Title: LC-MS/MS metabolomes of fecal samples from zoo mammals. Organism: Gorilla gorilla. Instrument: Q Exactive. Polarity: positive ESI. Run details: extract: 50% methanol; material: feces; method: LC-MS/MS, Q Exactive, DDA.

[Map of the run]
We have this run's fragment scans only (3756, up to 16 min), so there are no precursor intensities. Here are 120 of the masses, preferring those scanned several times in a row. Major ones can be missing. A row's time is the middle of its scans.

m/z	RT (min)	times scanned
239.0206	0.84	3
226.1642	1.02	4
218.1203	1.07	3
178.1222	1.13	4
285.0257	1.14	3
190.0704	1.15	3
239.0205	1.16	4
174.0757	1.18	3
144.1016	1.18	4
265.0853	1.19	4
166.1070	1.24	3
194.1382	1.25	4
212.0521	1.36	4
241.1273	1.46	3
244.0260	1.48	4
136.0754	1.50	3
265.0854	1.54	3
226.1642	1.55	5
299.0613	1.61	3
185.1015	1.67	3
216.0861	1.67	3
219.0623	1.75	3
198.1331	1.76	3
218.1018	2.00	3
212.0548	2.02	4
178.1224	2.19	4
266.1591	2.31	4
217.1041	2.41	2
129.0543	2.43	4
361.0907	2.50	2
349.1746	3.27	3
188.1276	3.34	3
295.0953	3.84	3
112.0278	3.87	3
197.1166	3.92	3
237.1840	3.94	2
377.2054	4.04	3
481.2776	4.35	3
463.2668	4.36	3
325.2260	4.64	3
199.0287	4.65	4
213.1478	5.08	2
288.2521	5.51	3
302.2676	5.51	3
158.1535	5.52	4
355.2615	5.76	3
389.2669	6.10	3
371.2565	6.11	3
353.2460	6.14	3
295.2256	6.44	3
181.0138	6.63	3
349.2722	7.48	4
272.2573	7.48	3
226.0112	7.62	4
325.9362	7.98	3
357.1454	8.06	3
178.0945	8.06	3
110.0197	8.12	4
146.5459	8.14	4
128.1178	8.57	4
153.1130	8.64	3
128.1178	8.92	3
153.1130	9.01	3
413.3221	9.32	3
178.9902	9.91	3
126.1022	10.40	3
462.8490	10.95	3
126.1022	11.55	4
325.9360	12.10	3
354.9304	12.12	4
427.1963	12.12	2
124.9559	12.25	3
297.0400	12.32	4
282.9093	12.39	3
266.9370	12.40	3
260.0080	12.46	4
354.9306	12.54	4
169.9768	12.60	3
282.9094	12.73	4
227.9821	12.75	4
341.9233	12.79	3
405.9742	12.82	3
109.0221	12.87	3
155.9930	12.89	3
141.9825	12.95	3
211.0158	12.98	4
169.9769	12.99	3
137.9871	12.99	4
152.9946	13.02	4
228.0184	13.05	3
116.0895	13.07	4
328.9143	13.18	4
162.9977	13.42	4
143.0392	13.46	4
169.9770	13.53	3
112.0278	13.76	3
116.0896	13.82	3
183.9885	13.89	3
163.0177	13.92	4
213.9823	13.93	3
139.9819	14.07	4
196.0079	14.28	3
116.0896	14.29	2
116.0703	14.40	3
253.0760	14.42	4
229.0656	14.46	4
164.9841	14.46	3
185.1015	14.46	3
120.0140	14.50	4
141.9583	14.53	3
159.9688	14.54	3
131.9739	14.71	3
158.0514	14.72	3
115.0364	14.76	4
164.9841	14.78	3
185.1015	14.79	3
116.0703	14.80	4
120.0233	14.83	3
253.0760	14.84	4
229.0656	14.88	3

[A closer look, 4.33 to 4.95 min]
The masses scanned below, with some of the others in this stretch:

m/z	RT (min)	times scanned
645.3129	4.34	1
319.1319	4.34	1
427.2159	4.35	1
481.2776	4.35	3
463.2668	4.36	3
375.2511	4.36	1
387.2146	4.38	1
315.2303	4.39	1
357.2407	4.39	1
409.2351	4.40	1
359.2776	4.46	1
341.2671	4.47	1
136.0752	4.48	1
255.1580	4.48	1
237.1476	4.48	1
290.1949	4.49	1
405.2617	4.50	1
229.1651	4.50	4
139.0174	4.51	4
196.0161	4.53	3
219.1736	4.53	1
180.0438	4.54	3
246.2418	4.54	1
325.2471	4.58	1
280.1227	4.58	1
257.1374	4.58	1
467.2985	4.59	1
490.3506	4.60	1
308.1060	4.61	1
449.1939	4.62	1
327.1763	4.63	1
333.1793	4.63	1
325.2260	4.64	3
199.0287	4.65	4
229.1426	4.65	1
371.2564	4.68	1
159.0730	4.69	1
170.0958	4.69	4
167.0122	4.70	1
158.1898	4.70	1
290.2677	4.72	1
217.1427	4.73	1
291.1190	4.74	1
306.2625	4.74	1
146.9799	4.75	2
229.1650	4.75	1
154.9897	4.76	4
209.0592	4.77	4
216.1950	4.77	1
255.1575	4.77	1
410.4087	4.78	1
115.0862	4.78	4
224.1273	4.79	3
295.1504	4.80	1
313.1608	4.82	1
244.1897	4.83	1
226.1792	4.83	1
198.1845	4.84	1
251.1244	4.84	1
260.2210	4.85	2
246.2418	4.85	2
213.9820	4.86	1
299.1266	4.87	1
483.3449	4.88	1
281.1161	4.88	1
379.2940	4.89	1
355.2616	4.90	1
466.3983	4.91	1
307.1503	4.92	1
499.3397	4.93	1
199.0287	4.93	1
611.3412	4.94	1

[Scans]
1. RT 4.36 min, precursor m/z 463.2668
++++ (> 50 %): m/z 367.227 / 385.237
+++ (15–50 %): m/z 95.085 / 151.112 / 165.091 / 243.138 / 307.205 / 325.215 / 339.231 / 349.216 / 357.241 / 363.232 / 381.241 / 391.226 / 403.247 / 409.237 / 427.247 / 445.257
The ion is C26H39O7+. (p = 0.96).
Peaks:
445.257 = C26H37O6+ (H2O lost)
427.247 = C26H35O5+ (2 H2O lost)
409.237 = C26H33O4+ (3 H2O lost)
403.247 = C24H35O5+ (C2H4O2 lost)
391.226 = C26H31O3+
385.237 = C24H33O4+ (C2H6O3 lost)
381.241 = C25H33O3+
367.227 = C24H31O3+
363.232 = C25H31O2+
357.241 = C23H33O3+
349.216 = C24H29O2+
339.231 = C23H31O2+
325.215 = C22H29O2+
243.138 = C16H19O2+
165.091 = C10H13O2+
151.112 = C10H15O+
95.085 = C7H11+

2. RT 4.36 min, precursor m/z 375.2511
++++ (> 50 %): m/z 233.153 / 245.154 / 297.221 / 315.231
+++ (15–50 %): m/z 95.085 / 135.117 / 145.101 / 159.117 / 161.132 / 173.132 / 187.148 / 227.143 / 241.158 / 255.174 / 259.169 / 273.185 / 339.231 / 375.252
The ion is C23H35O4+. (p = 0.98).
Peaks:
375.252 = C23H35O4+ (precursor)
339.231 = C23H31O2+ (2 H2O lost)
315.231 = C21H31O2+ (C2H4O2 lost)
297.221 = C21H29O+ (C2H6O3 lost)
273.185 = C18H25O2+
259.169 = C17H23O2+
255.174 = C18H23O+
245.154 = C16H21O2+
241.158 = C17H21O+
233.153 = C15H21O2+
227.143 = C16H19O+
187.148 = C14H19+
173.132 = C13H17+
161.132 = C12H17+
159.117 = C12H15+
145.101 = C11H13+
135.117 = C10H15+
95.085 = C7H11+

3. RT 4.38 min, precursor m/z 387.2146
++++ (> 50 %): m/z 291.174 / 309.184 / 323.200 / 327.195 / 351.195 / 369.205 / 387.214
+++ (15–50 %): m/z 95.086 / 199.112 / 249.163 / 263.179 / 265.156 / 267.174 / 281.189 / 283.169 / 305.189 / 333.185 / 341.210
The ion is C23H31O5+. (p = 1.00).
Peaks:
387.214 = C23H31O5+ (precursor)
369.205 = C23H29O4+ (H2O lost)
351.195 = C23H27O3+ (2 H2O lost)
341.210 = C22H29O3+ (CH2O2 lost)
333.185 = C23H25O2+ (3 H2O lost)
327.195 = C21H27O3+ (C2H4O2 lost)
323.200 = C22H27O2+ (CH2O2 + H2O lost)
309.184 = C21H25O2+ (C2H6O3 lost)
305.189 = C22H25O+
291.174 = C21H23O+
283.169 = C19H23O2+
281.189 = C20H25O+
267.174 = C19H23O+
263.179 = C20H23+
249.163 = C19H21+
199.112 = C14H15O+
95.086 = C7H11+

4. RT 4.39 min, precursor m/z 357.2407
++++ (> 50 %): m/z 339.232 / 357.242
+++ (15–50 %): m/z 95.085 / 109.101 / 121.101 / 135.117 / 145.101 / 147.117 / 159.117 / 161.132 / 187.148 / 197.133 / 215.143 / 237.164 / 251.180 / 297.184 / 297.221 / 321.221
The ion is C23H33O3+. (p = 0.93).
Peaks:
357.242 = C23H33O3+ (precursor)
339.232 = C23H31O2+ (H2O lost)
321.221 = C23H29O+ (2 H2O lost)
297.221 = C21H29O+ (C2H4O2 lost)
297.184 = C20H25O2+ (C3H8O lost)
251.180 = C19H23+
237.164 = C18H21+
215.143 = C15H19O+
197.133 = C15H17+
187.148 = C14H19+
161.132 = C12H17+
159.117 = C12H15+
147.117 = C11H15+
145.101 = C11H13+
135.117 = C10H15+
121.101 = C9H13+
109.101 = C8H13+
95.085 = C7H11+

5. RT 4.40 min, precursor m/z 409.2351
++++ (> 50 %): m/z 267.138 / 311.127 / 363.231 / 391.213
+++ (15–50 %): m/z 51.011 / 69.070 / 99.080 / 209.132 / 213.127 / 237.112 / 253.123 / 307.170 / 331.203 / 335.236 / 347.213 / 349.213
Losses from the precursor: CH2O2 to 363.231, C2H2O3 to 335.236. By mass alone: 99.080 C6H11O+, 69.070 C5H9+. No formula scored well. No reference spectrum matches.

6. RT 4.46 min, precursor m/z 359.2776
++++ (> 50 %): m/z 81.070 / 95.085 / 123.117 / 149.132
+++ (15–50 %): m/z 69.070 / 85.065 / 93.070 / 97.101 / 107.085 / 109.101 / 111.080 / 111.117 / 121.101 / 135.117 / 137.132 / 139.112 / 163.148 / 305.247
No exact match. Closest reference: FA 18:1;O2 ([M+H]+ 315.2530), shifted by +44.0262 (+C2H4O). 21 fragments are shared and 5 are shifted. So [M+H]+ of C20H38O5. The scaffold is a hypothesis.
Peaks:
305.247 = C20H33O2+ (3 H2O lost)
149.132 = C11H17+
139.112 = C9H15O+
137.132 = C10H17+
135.117 = C10H15+
123.117 = C9H15+
121.101 = C9H13+
111.080 = C7H11O+
109.101 = C8H13+
107.085 = C8H11+
97.101 = C7H13+
95.085 = C7H11+
93.070 = C7H9+
85.065 = C5H9O+
81.070 = C6H9+
69.070 = C5H9+

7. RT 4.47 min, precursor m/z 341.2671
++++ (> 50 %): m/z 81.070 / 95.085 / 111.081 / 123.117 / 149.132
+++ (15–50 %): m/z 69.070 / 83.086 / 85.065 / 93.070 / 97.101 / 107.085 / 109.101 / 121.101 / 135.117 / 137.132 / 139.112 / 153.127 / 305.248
Comes out with scan 6, and the two masses fit one molecule, C20H38O5, as [M+H]+ there and [M+H-H2O]+ here. That would make the ion C20H37O4+.
Peaks:
305.248 = C20H33O2+ (2 H2O lost)
153.127 = C10H17O+
149.132 = C11H17+
139.112 = C9H15O+
137.132 = C10H17+
135.117 = C10H15+
123.117 = C9H15+
121.101 = C9H13+
111.081 = C7H11O+
109.101 = C8H13+
107.085 = C8H11+
97.101 = C7H13+
95.085 = C7H11+
93.070 = C7H9+
85.065 = C5H9O+
83.086 = C6H11+
81.070 = C6H9+
69.070 = C5H9+

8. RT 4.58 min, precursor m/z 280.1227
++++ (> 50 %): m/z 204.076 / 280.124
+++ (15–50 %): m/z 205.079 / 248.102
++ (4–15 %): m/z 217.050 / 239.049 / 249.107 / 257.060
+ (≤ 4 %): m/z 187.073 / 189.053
Tentative composition C13H20NaO5+. What was isolated is the M+1 isotope of that ion. (p = 0.51)

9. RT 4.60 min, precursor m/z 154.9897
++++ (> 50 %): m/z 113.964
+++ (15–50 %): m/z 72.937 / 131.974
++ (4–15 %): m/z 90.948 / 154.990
Likely inorganic or metal-containing ion. (p = 0.80)

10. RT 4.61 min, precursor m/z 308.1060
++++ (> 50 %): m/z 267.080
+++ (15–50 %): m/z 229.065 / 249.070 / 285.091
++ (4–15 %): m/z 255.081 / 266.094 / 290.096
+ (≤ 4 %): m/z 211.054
Precursor ion composition C22H14NO+; no structure assigned.
Peaks:
290.096 = C22H12N+ (H2O lost)
267.080 = C20H11O+ (C2H3N lost)
255.081 = C19H11O+ (C3H3N lost)
229.065 = C17H9O+ (C5H5N lost)

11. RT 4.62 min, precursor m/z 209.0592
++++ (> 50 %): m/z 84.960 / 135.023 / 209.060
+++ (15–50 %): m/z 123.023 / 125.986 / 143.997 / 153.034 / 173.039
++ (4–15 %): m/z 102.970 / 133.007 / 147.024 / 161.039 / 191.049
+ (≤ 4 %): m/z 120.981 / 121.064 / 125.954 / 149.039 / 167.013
Probably not a sample metabolite as such: calcium adduct ion, CaC8H13N2O2+. This scan alone may not settle the call. (p = 0.69)

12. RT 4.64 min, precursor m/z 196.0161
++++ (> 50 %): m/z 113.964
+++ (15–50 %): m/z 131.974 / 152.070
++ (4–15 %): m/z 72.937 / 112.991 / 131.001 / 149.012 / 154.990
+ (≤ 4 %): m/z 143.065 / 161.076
Probably not a sample metabolite as such: iron adduct ion, FeC6H10N3O+. (p = 0.86)

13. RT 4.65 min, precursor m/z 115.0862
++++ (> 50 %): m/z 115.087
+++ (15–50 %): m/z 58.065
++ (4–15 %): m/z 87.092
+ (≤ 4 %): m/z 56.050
Tentatively 1,3-Dimethyl-2-imidazolidinone, CN1CCN(C)C1=O (C5H10N2O, [M+H]+). (p = 0.68).
Peaks:
115.087 = C5H11N2O+ (precursor)
87.092 = C4H11N2+ (CO lost)
58.065 = C3H8N+ (C2H3NO lost)
56.050 = C3H6N+ (C2H5NO lost)
Candidates for C5H10N2O [M+H]+, with the chance of each:
68% 1,3-Dimethyl-2-imidazolidinone, CN1CCN(C)C1=O
7% 1-methylpiperazin-2-one, CN1CCNCC1=O
25% something else

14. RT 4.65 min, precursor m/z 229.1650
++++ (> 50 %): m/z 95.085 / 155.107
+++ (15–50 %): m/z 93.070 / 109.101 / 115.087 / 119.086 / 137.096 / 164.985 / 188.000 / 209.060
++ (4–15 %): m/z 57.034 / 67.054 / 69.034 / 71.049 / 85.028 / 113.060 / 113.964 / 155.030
The ion is C10H21N4O2+. This scan alone may not settle the call. (p = 0.97).
Peaks:
115.087 = C5H11N2O+
113.060 = C6H9O2+
109.101 = C8H13+
95.085 = C7H11+
93.070 = C7H9+
85.028 = C4H5O2+
71.049 = C4H7O+
69.034 = C4H5O+
67.054 = C5H7+
57.034 = C3H5O+
Candidates for C5H10N2O [2M+H]+, with the chance of each:
15% N-Nitrosopiperidine (NPIP), O=NN1CCCCC1
6% 1,3-Dimethyl-2-imidazolidinone, CN1CCN(C)C1=O
79% something else

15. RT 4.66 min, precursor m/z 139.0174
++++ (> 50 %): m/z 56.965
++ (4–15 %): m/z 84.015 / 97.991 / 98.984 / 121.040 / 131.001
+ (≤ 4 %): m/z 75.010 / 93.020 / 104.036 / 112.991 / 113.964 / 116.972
Probably not a sample metabolite as such: calcium adduct ion, CaC4H7N2O+. (p = 0.92)

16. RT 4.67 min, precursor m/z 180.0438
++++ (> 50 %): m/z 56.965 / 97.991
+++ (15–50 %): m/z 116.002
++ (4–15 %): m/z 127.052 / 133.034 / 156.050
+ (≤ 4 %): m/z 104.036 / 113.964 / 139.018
Probably not a sample metabolite as such: calcium adduct ion, CaC6H10N3O+. (p = 0.94)

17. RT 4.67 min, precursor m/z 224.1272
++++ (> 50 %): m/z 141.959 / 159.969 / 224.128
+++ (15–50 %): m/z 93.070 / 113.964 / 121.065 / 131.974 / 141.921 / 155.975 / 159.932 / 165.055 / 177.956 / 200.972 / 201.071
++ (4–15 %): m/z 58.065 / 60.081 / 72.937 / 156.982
Tentative composition C12H18NO3+. This spectrum alone may not be enough to confirm it. Much of the strong signal is not assigned to this ion.

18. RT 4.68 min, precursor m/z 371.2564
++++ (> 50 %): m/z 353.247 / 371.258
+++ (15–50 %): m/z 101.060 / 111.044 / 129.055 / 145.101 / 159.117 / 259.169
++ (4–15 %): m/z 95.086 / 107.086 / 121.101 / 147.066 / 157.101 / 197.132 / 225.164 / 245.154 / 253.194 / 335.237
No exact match. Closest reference: cholic acid, CC(CCC(=O)O)C1CCC2C3C(O)CC4CC(O)CCC4(C)C3CC(O)C12C ([M+H-2H2O]+ 373.2737), shifted by -2.0157 (-H2). 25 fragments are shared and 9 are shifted. That gives C24H35O3+. The scaffold is a hypothesis.
Peaks:
371.258 = C24H35O3+ (precursor)
353.247 = C24H33O2+ (H2O lost)
335.237 = C24H31O+ (2 H2O lost)
259.169 = C17H23O2+
245.154 = C16H21O2+
225.164 = C17H21+
197.132 = C15H17+
159.117 = C12H15+
157.101 = C12H13+
145.101 = C11H13+
121.101 = C9H13+
107.086 = C8H11+
101.060 = C5H9O2+
95.086 = C7H11+

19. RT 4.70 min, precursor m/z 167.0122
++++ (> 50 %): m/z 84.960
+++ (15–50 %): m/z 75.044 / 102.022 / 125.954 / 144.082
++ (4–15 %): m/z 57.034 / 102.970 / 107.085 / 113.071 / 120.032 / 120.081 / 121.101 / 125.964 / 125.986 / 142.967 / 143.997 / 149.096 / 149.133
Probably not a sample metabolite as such: calcium adduct ion, CaC5H7N2O2+. (p = 0.60)

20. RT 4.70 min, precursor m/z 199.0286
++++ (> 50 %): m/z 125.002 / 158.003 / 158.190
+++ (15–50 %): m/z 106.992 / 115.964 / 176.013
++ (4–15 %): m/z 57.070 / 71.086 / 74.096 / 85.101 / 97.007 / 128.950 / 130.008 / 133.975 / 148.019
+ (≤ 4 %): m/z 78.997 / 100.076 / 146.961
By mass alone: 57.070 C4H9+. No formula scored well. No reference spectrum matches.

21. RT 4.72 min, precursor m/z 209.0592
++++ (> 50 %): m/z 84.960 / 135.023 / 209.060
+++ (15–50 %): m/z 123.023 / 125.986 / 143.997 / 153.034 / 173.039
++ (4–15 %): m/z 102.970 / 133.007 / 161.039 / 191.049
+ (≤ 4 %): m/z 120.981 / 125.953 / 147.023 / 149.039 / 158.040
Probably not a sample metabolite as such: calcium adduct ion, CaC8H13N2O2+. This scan alone may not settle the call. (p = 0.80)

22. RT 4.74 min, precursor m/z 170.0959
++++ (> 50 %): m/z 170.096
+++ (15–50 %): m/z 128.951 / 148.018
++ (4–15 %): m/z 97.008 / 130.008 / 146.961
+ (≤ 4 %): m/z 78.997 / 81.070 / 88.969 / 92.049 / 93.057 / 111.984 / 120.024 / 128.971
Tentative composition C12H12N+.

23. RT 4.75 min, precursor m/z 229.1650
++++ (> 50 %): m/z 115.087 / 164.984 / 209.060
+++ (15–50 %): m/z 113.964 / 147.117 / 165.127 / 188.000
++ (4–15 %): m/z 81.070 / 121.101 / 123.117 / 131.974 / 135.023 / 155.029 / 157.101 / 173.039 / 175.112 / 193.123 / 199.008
The ion is C10H21N4O2+. This scan alone may not settle the call. Much of the strong signal is not assigned to this ion.

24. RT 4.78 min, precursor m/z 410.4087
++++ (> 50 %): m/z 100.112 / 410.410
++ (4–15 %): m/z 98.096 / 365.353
Likely formula C25H51N3O ([M+H]+, ion C25H52N3O+). (p = 0.91).
Peaks:
410.410 = C25H52N3O+ (precursor)
365.353 = C23H45N2O+ (C2H7N lost)
100.112 = C6H14N+
98.096 = C6H12N+

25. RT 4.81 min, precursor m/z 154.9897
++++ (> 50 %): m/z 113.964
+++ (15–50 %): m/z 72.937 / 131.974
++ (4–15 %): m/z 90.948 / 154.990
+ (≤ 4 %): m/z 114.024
Likely inorganic or metal-containing ion. (p = 0.80)

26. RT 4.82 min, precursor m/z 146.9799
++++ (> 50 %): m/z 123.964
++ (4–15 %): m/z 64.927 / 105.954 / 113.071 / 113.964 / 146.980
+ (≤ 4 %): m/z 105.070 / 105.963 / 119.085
Likely inorganic or metal-containing ion. (p = 0.80)

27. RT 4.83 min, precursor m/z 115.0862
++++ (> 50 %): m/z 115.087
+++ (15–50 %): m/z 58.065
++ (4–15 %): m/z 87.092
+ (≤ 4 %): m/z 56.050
Tentatively 1,3-Dimethyl-2-imidazolidinone, CN1CCN(C)C1=O (C5H10N2O, [M+H]+). (p = 0.68).
Peaks:
115.087 = C5H11N2O+ (precursor)
87.092 = C4H11N2+ (CO lost)
58.065 = C3H8N+ (C2H3NO lost)
56.050 = C3H6N+ (C2H5NO lost)
Candidates for C5H10N2O [M+H]+, with the chance of each:
68% 1,3-Dimethyl-2-imidazolidinone, CN1CCN(C)C1=O
7% 1-methylpiperazin-2-one, CN1CCNCC1=O
25% something else

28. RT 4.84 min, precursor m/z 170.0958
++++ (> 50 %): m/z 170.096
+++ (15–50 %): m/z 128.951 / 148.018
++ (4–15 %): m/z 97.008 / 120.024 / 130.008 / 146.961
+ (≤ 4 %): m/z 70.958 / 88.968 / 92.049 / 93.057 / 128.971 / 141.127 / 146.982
Tentative composition C12H12N+. Possibly formed in the source.

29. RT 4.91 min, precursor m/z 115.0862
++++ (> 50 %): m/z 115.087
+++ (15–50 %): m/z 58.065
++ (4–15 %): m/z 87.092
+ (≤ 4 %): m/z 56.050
Tentatively 1,3-Dimethyl-2-imidazolidinone, CN1CCN(C)C1=O (C5H10N2O, [M+H]+). (p = 0.68).
Peaks:
115.087 = C5H11N2O+ (precursor)
87.092 = C4H11N2+ (CO lost)
58.065 = C3H8N+ (C2H3NO lost)
56.050 = C3H6N+ (C2H5NO lost)
Candidates for C5H10N2O [M+H]+, with the chance of each:
68% 1,3-Dimethyl-2-imidazolidinone, CN1CCN(C)C1=O
7% 1-methylpiperazin-2-one, CN1CCNCC1=O
25% something else

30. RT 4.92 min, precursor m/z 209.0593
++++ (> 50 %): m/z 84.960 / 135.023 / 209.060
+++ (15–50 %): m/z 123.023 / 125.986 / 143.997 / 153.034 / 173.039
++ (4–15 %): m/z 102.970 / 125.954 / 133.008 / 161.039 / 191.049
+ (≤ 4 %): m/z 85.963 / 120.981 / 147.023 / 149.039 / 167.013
Probably not a sample metabolite as such: calcium adduct ion, CaC8H13N2O2+. This scan alone may not settle the call. (p = 0.80)

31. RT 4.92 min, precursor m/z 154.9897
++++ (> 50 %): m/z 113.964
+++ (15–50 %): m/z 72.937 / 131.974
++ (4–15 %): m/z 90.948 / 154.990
Likely inorganic or metal-containing ion. (p = 0.80)

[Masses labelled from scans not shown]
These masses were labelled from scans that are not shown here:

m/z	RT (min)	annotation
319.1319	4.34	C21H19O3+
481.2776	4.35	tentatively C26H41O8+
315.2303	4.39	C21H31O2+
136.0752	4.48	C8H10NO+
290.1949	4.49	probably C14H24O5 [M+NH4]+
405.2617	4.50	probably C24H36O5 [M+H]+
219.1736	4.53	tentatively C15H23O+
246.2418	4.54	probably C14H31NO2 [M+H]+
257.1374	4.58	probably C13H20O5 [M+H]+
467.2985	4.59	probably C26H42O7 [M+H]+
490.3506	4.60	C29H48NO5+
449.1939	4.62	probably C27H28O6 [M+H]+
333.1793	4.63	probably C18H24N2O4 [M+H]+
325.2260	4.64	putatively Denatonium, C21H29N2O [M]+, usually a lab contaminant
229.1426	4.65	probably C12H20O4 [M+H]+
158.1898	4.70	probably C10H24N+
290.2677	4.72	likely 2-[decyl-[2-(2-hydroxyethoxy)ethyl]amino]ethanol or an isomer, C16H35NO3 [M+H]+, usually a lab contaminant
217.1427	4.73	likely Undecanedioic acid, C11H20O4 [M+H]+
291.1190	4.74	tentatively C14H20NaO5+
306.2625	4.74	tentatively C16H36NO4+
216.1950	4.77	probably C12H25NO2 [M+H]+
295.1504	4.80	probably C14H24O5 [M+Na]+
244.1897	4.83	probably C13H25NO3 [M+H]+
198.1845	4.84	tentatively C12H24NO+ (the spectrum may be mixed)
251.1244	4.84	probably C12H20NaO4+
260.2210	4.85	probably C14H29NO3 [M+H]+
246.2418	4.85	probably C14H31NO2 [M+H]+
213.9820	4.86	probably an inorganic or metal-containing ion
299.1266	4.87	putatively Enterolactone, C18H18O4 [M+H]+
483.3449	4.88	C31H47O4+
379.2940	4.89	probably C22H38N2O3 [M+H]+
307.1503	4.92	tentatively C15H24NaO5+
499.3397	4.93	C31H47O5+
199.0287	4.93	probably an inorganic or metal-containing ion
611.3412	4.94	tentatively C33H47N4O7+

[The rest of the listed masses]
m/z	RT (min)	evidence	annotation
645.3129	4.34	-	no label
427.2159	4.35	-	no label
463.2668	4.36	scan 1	C26H39O7+
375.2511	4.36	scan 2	C23H35O4+
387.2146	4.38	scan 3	C23H31O5+
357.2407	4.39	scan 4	C23H33O3+
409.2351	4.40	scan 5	no label
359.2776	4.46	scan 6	probably C20H38O5 [M+H]+
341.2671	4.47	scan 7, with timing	probably [M+H-H2O]+ of the molecule that gives 359.2776 (C20H38O5)
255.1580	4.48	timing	probably [M+H-H2O]+ of the molecule that gives 290.1949 (C14H24O5)
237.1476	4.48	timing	probably [M+H-2H2O]+ of the molecule that gives 290.1949 (C14H24O5)
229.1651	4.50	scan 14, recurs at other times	probably C10H21N4O2+ (perhaps background, or a peak's tail)
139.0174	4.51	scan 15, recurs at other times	probably a calcium adduct ion (perhaps background, or a peak's tail)
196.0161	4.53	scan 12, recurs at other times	probably an iron adduct ion (perhaps background, or a peak's tail)
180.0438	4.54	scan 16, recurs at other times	probably a calcium adduct ion (perhaps background, or a peak's tail)
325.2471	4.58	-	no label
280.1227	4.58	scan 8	perhaps an isotope peak of C13H20NaO5+
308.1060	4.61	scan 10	C22H14NO+
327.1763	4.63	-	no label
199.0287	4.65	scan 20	no label
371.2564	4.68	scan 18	C24H35O3+
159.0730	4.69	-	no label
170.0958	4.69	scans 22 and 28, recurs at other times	tentatively C12H12N+ (perhaps background, or a peak's tail)
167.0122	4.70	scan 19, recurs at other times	probably a calcium adduct ion (perhaps background, or a peak's tail)
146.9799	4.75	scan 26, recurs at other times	probably an inorganic or metal-containing ion (perhaps background, or a peak's tail)
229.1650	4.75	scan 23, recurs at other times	probably C10H21N4O2+ (the spectrum may be mixed) (perhaps background, or a peak's tail)
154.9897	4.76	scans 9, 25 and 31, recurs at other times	probably an inorganic or metal-containing ion (perhaps background, or a peak's tail)
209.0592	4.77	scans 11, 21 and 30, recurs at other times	probably a calcium adduct ion (perhaps background, or a peak's tail)
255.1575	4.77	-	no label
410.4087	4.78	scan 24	probably C25H51N3O [M+H]+
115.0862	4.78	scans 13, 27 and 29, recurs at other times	tentatively 1,3-Dimethyl-2-imidazolidinone, C5H10N2O [M+H]+ (perhaps background, or a peak's tail)
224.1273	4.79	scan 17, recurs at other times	tentatively C12H18NO3+ (the spectrum may be mixed) (perhaps background, or a peak's tail)
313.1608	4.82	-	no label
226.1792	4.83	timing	probably [M+H-H2O]+ of the molecule that gives 244.1897 (C13H25NO3)
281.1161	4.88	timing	probably [M+H-H2O]+ of the molecule that gives 299.1266 (putatively Enterolactone)
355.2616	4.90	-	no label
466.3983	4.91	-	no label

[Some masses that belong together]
- At 4.46 min, 2 masses probably come from one molecule, C20H38O5: 359.2776 [M+H]+ and 341.2671 [M+H-H2O]+.
- At 4.49 min, 3 masses probably come from one molecule, C14H24O5: 290.1949 [M+NH4]+, 255.1580 [M+H-H2O]+ and 237.1476 [M+H-2H2O]+.
- At 4.83 min, 2 masses probably come from one molecule, C13H25NO3: 244.1897 [M+H]+ and 226.1792 [M+H-H2O]+.
- At 4.87 min, 2 masses probably come from one molecule, putatively Enterolactone (C18H18O4): 299.1266 [M+H]+ and 281.1161 [M+H-H2O]+.